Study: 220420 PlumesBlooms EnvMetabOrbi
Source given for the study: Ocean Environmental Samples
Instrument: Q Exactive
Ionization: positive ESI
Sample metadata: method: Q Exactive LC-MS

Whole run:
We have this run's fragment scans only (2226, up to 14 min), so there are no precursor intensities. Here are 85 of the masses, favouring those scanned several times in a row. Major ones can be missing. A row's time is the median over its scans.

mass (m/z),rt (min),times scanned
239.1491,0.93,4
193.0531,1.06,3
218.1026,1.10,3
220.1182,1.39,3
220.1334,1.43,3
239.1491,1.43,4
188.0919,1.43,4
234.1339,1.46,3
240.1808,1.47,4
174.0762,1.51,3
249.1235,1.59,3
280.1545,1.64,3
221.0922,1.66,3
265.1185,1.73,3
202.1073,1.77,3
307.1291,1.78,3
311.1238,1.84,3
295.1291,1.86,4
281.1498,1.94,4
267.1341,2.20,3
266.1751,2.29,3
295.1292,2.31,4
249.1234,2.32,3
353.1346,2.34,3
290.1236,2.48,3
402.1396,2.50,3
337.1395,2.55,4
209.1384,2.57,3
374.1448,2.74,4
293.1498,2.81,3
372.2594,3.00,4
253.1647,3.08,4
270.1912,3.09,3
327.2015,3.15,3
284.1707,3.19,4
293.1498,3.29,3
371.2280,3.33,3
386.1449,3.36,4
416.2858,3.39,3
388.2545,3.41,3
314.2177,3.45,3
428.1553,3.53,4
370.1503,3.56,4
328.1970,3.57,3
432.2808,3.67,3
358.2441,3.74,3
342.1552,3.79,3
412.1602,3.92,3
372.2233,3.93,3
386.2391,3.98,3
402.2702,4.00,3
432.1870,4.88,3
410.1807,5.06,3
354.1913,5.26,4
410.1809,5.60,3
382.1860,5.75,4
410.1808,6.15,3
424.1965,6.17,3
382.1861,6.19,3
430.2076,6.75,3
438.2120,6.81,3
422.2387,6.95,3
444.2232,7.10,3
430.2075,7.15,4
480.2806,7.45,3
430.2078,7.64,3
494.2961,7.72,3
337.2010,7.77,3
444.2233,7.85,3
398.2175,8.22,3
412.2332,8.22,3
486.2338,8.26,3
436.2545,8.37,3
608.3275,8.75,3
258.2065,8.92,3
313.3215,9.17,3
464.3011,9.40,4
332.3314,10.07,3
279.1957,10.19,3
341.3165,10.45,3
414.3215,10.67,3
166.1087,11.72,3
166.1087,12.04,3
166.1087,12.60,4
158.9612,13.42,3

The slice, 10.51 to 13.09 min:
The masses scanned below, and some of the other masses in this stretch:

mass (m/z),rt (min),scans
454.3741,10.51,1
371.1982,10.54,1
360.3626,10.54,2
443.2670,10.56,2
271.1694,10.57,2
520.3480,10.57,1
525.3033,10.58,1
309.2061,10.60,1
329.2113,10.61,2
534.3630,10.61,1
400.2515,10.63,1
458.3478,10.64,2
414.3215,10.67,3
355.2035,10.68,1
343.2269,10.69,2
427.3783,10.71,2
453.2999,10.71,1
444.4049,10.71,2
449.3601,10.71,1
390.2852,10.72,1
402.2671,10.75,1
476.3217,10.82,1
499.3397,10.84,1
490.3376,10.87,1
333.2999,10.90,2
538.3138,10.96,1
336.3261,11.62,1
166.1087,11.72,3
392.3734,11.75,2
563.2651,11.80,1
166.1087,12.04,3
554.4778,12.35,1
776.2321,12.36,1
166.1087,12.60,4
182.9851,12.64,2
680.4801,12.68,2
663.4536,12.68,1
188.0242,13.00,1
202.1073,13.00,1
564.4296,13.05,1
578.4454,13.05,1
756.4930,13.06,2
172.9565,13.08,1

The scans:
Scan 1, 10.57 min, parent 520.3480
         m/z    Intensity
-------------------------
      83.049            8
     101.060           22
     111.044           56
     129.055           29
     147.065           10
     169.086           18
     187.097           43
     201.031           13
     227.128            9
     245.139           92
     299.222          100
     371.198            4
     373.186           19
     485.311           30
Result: Ion C26H50NO9+, likely [M+NH4]+ of C26H46O9; structure open. (p = 0.99).
Peaks: 83.049 C5H7O+; 101.060 C5H9O2+; 111.044 C6H7O2+; 129.055 C6H9O3+; 147.065 C6H11O4+; 169.086 C9H13O3+; 187.097 C9H15O4+; 227.128 C12H19O4+; 245.139 C12H21O5+; 299.222 C17H31O4+; 485.311 C26H45O8+

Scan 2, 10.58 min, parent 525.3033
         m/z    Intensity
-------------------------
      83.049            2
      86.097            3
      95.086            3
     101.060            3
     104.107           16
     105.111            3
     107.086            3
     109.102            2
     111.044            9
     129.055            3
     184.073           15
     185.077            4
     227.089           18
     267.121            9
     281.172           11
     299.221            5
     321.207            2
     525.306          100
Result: Appears at about the same time as scan 1, and the two masses fit one molecule, C26H46O9, as [M+NH4]+ there and [M+Na]+ here. Without that clue: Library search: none. No confident formula. Fragments with one fitting formula: 129.055 C6H9O3+, 111.044 C6H7O2+, 109.102 C8H13+, 107.086 C8H11+, 104.107 C5H14NO+, 101.060 C5H9O2+, 95.086 C7H11+, 86.097 C5H12N+, 83.049 C5H7O+. Possible markers: 104.107 (choline).

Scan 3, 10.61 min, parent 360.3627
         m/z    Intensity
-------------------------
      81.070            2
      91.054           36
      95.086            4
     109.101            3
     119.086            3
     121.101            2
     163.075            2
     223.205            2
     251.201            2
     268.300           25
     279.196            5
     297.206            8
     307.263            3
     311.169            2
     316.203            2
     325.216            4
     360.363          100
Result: Cetalkonium, CCCCCCCCCCCCCCCC[N+](C)(C)Cc1ccccc1 or a close isomer (C25H46N, [M]+). (p = 0.96).
Peaks: 81.070 C6H9+; 91.054 C7H7+; 95.086 C7H11+; 109.101 C8H13+; 119.086 C9H11+; 121.101 C9H13+; 268.300 C18H38N+; 360.363 C25H46N+ precursor
Chance of each structure for C25H46N [M]+: Cetalkonium, CCCCCCCCCCCCCCCC[N+](C)(C)Cc1ccccc1 (0.47); not listed (0.53)

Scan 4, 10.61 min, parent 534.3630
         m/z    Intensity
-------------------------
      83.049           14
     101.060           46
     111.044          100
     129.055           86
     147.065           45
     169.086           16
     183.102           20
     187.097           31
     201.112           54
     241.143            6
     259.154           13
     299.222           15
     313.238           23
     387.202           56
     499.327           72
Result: Ion C27H52NO9+, likely [M+NH4]+ of C27H48O9; structure open. (p = 0.93).
Peaks: 83.049 C5H7O+; 101.060 C5H9O2+; 111.044 C6H7O2+; 129.055 C6H9O3+; 147.065 C6H11O4+; 169.086 C9H13O3+; 183.102 C10H15O3+; 187.097 C9H15O4+; 201.112 C10H17O4+; 241.143 C13H21O4+; 259.154 C13H23O5+; 299.222 C17H31O4+; 313.238 C18H33O4+; 499.327 C27H47O8+

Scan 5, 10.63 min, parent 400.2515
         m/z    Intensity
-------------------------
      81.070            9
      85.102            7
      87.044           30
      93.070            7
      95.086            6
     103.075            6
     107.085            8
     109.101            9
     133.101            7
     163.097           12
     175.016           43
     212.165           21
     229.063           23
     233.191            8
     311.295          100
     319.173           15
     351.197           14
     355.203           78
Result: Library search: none. No confident formula. Fragments with one fitting formula: 163.097 C7H15O4+, 133.101 C10H13+, 109.101 C8H13+, 107.085 C8H11+, 103.075 C5H11O2+, 95.086 C7H11+, 93.070 C7H9+, 87.044 C4H7O2+, 85.102 C6H13+, 81.070 C6H9+.

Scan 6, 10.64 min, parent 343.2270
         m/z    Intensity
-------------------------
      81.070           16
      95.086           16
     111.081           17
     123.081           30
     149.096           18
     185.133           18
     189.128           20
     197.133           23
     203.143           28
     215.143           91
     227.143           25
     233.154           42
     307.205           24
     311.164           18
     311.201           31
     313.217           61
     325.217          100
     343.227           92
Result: Composition C22H31O3+; not identified further. (p = 1.00).
Peaks: 81.070 C6H9+; 95.086 C7H11+; 111.081 C7H11O+; 123.081 C8H11O+; 149.096 C10H13O+; 185.133 C14H17+; 189.128 C13H17O+; 197.133 C15H17+; 203.143 C14H19O+; 215.143 C15H19O+; 227.143 C16H19O+; 233.154 C15H21O2+; 307.205 C22H27O+; 311.201 C21H27O2+; 313.217 C21H29O2+; 325.217 C22H29O2+; 343.227 C22H31O3+ precursor

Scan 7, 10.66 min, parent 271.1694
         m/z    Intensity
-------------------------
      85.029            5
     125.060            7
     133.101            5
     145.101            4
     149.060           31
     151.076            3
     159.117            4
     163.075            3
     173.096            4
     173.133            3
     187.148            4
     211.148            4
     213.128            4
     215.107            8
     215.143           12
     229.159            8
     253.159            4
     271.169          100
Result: Composition C18H23O2+; not identified further. (p = 1.00).
Peaks: 85.029 C4H5O2+; 125.060 C7H9O2+; 133.101 C10H13+; 145.101 C11H13+; 149.060 C9H9O2+; 151.076 C9H11O2+; 159.117 C12H15+; 163.075 C10H11O2+; 173.096 C12H13O+; 173.133 C13H17+; 187.148 C14H19+; 211.148 C16H19+; 213.128 C15H17O+; 215.107 C14H15O2+; 215.143 C15H19O+; 229.159 C16H21O+; 253.159 C18H21O+; 271.169 C18H23O2+ precursor

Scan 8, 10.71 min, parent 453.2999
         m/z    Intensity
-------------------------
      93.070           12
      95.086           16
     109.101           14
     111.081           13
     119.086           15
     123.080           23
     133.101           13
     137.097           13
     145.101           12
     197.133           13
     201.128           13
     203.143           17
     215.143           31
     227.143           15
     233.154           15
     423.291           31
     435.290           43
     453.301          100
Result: Composition C29H41O4+; not identified further. (p = 0.98).
Peaks: 93.070 C7H9+; 95.086 C7H11+; 109.101 C8H13+; 111.081 C7H11O+; 119.086 C9H11+; 123.080 C8H11O+; 133.101 C10H13+; 137.097 C9H13O+; 145.101 C11H13+; 197.133 C15H17+; 201.128 C14H17O+; 203.143 C14H19O+; 215.143 C15H19O+; 227.143 C16H19O+; 233.154 C15H21O2+; 423.291 C28H39O3+; 435.290 C29H39O3+; 453.301 C29H41O4+ precursor

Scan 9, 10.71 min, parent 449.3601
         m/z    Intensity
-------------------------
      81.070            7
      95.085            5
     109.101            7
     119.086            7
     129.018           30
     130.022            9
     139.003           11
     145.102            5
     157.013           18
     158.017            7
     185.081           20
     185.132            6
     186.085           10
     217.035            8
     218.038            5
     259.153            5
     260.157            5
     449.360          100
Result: Composition C26H50NaO4+; not identified further. Another ion of the same compound would help confirm this.

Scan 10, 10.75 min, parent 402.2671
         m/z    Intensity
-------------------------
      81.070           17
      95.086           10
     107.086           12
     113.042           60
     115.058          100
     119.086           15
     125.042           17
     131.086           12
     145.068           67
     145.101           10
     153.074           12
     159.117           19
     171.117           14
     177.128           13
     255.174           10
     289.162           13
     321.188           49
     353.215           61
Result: Composition C21H40NO4S+; not identified further. (p = 0.97).
Peaks: 81.070 C6H9+; 95.086 C7H11+; 107.086 C8H11+; 113.042 C6H9S+; 115.058 C6H11S+; 119.086 C9H11+; 125.042 C7H9S+; 131.086 C10H11+; 145.068 C7H13OS+; 145.101 C11H13+; 153.074 C9H13S+; 159.117 C12H15+; 171.117 C13H15+; 177.128 C12H17O+; 255.174 C18H23O+; 289.162 C18H25OS+; 321.188 C19H29O2S+; 353.215 C20H33O3S+

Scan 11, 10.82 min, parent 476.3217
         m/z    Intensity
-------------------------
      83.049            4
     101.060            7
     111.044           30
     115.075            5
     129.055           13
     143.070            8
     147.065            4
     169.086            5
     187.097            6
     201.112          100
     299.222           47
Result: Ion C24H46NO8+, likely [M+NH4]+ of C24H42O8; structure open. (p = 0.99).
Peaks: 83.049 C5H7O+; 101.060 C5H9O2+; 111.044 C6H7O2+; 115.075 C6H11O2+; 129.055 C6H9O3+; 143.070 C7H11O3+; 147.065 C6H11O4+; 169.086 C9H13O3+; 187.097 C9H15O4+; 201.112 C10H17O4+; 299.222 C17H31O4+

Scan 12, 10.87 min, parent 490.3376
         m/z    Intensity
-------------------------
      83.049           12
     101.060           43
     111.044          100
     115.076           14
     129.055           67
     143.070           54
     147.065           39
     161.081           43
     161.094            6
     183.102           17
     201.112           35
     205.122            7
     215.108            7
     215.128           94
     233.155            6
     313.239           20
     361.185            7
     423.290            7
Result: Ion C25H48NO8+, likely [M+NH4]+ of C25H44O8; structure open. (p = 0.96).
Peaks: 83.049 C5H7O+; 101.060 C5H9O2+; 111.044 C6H7O2+; 115.076 C6H11O2+; 129.055 C6H9O3+; 143.070 C7H11O3+; 147.065 C6H11O4+; 161.081 C7H13O4+; 183.102 C10H15O3+; 201.112 C10H17O4+; 205.122 C13H17O2+; 215.128 C11H19O4+

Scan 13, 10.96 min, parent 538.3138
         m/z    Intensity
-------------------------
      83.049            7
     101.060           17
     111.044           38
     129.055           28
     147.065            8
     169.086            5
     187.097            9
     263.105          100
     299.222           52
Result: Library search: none. Tentative formulas, best first: C25H49NO9P+ 0.48. Fragments with one fitting formula: 169.086 C9H13O3+, 147.065 C6H11O4+, 129.055 C6H9O3+, 111.044 C6H7O2+, 101.060 C5H9O2+, 83.049 C5H7O+.

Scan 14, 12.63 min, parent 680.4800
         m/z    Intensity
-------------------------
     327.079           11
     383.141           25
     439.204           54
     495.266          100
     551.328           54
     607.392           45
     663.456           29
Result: Likely Tris(2,4-di-tert-butylphenyl)phosphate, CC(C)(C)c1ccc(OP(=O)(Oc2ccc(C(C)(C)C)cc2C(C)(C)C)Oc2ccc(C(C)(C)C)cc2C(C)(C)C)c(C(C)(C)C)c1 (C42H63O4P, [M+NH4]+). (p = 0.84). Class: Organic phosphoric acids and derivatives.
Peaks: 327.079 C18H16O4P+; 383.141 C22H24O4P+; 439.204 C26H32O4P+; 495.266 C30H40O4P+; 551.328 C34H48O4P+; 607.392 C38H56O4P+; 663.456 C42H64O4P+
Chance of each structure for C42H63O4P [M+NH4]+: Tris(2,4-di-tert-butylphenyl)phosphate, CC(C)(C)c1ccc(OP(=O)(Oc2ccc(C(C)(C)C)cc2C(C)(C)C)Oc2ccc(C(C)(C)C)cc2C(C)(C)C)c(C(C)(C)C)c1 (0.84); not listed (0.16)

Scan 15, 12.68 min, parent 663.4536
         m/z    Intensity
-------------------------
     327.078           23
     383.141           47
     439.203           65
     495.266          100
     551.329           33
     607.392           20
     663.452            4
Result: Elutes with scan 14, and together they fit one molecule, C42H63O4P, as [M+NH4]+ there and [M+H]+ here. That would make the ion C42H64O4P+.
Peaks: 327.078 C18H16O4P+; 383.141 C22H24O4P+; 439.203 C26H32O4P+; 495.266 C30H40O4P+; 551.329 C34H48O4P+; 607.392 C38H56O4P+; 663.452 C42H64O4P+ precursor

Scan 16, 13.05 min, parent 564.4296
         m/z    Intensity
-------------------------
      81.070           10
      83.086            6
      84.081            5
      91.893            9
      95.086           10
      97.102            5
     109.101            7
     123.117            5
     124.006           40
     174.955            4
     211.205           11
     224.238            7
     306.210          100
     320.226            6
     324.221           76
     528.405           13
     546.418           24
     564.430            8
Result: Ion C30H62NO6S+, likely [M+H]+ of C30H61NO6S; structure open. (p = 0.99). Class: Fatty Acyls.
Peaks: 81.070 C6H9+; 83.086 C6H11+; 84.081 C5H10N+; 95.086 C7H11+; 97.102 C7H13+; 109.101 C8H13+; 123.117 C9H15+; 124.006 C2H6NO3S+; 211.205 C14H27O+; 224.238 C15H30N+; 306.210 C15H32NO3S+; 320.226 C16H34NO3S+; 324.221 C15H34NO4S+; 546.418 C30H60NO5S+; 564.430 C30H62NO6S+ precursor
Chance of each structure for C30H61NO6S [M+H]+: CCCCCCCCCCCCCC(O)C(=O)NC(CS(=O)(=O)O)C(O)CCCCCCCCCCCC (0.13); not listed (0.87)

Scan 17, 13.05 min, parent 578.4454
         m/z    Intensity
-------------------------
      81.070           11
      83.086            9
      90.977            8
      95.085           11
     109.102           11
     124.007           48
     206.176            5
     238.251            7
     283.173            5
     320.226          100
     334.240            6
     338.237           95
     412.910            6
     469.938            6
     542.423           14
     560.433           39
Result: Ion C31H64NO6S+, likely [M+H]+ of C31H63NO6S; structure open. (p = 0.97).
Peaks: 81.070 C6H9+; 83.086 C6H11+; 95.085 C7H11+; 109.102 C8H13+; 124.007 C2H6NO3S+; 283.173 C16H27O2S+; 320.226 C16H34NO3S+; 338.237 C16H36NO4S+; 542.423 C31H60NO4S+; 560.433 C31H62NO5S+
Chance of each structure for C31H63NO6S [M+H]+: CCCCCCCCCCCCCC(O)C(=O)NC(CS(=O)(=O)O)C(O)CCCCCCCCCCCCC (0.12); CC(C)CCCCCCCCCCC(O)C(=O)NC(CS(=O)(=O)O)C(O)CCCCCCCCCCC(C)C (in silico) (0.08); not listed (0.80)

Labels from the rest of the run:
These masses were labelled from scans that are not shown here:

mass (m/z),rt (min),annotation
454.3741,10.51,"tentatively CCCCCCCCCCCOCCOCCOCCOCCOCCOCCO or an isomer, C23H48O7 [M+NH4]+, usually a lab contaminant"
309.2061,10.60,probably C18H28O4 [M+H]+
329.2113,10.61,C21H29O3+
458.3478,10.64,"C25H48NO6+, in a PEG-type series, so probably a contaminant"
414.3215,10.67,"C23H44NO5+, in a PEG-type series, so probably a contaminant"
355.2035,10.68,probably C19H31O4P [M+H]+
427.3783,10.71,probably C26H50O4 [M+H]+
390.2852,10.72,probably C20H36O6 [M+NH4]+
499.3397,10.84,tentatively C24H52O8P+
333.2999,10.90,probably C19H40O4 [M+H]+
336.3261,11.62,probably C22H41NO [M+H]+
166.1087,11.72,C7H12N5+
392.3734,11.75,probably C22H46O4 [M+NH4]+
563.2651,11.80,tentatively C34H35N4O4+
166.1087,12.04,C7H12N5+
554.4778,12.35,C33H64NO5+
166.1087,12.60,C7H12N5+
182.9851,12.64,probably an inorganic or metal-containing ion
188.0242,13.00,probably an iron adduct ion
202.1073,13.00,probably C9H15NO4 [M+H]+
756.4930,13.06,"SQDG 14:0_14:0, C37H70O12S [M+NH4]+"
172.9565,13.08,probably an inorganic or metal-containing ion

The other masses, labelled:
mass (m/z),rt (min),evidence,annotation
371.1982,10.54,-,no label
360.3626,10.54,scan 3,"Cetalkonium or an isomer, C25H46N [M]+, usually a lab contaminant"
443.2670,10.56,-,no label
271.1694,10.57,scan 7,C18H23O2+
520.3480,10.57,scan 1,probably C26H46O9 [M+NH4]+
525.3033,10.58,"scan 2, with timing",probably [M+Na]+ of the molecule that gives 520.3480 (C26H46O9)
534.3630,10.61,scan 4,probably C27H48O9 [M+NH4]+
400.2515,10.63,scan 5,no label
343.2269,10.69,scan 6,C22H31O3+
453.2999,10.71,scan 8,C29H41O4+
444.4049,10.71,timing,probably [M+NH4]+ of the molecule that gives 427.3783 (C26H50O4)
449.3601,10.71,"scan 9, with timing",probably [M+Na]+ of the molecule that gives 427.3783 (C26H50O4)
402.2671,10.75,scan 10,C21H40NO4S+
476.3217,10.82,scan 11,probably C24H42O8 [M+NH4]+
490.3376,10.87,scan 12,probably C25H44O8 [M+NH4]+
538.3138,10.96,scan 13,no label
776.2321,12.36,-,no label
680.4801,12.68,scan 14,"likely Tris(2,4-di-tert-butylphenyl)phosphate, C42H63O4P [M+NH4]+, usually a lab contaminant"
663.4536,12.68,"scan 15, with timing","probably [M+H]+ of the molecule that gives 680.4801 (likely Tris(2,4-di-tert-butylphenyl)phosphate), usually a lab contaminant"
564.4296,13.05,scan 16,probably C30H61NO6S [M+H]+
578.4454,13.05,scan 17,probably C31H63NO6S [M+H]+

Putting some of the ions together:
- At 10.57 min, 2 masses probably come from one molecule, C26H46O9: 520.3480 [M+NH4]+ and 525.3033 [M+Na]+.
- At 10.71 min, 3 masses probably come from one molecule, C26H50O4: 427.3783 [M+H]+, 449.3601 [M+Na]+ and 444.4049 [M+NH4]+.
- At 12.68 min, 2 masses probably come from one molecule, likely Tris(2,4-di-tert-butylphenyl)phosphate (C42H63O4P), usually a lab contaminant: 680.4801 [M+NH4]+ and 663.4536 [M+H]+.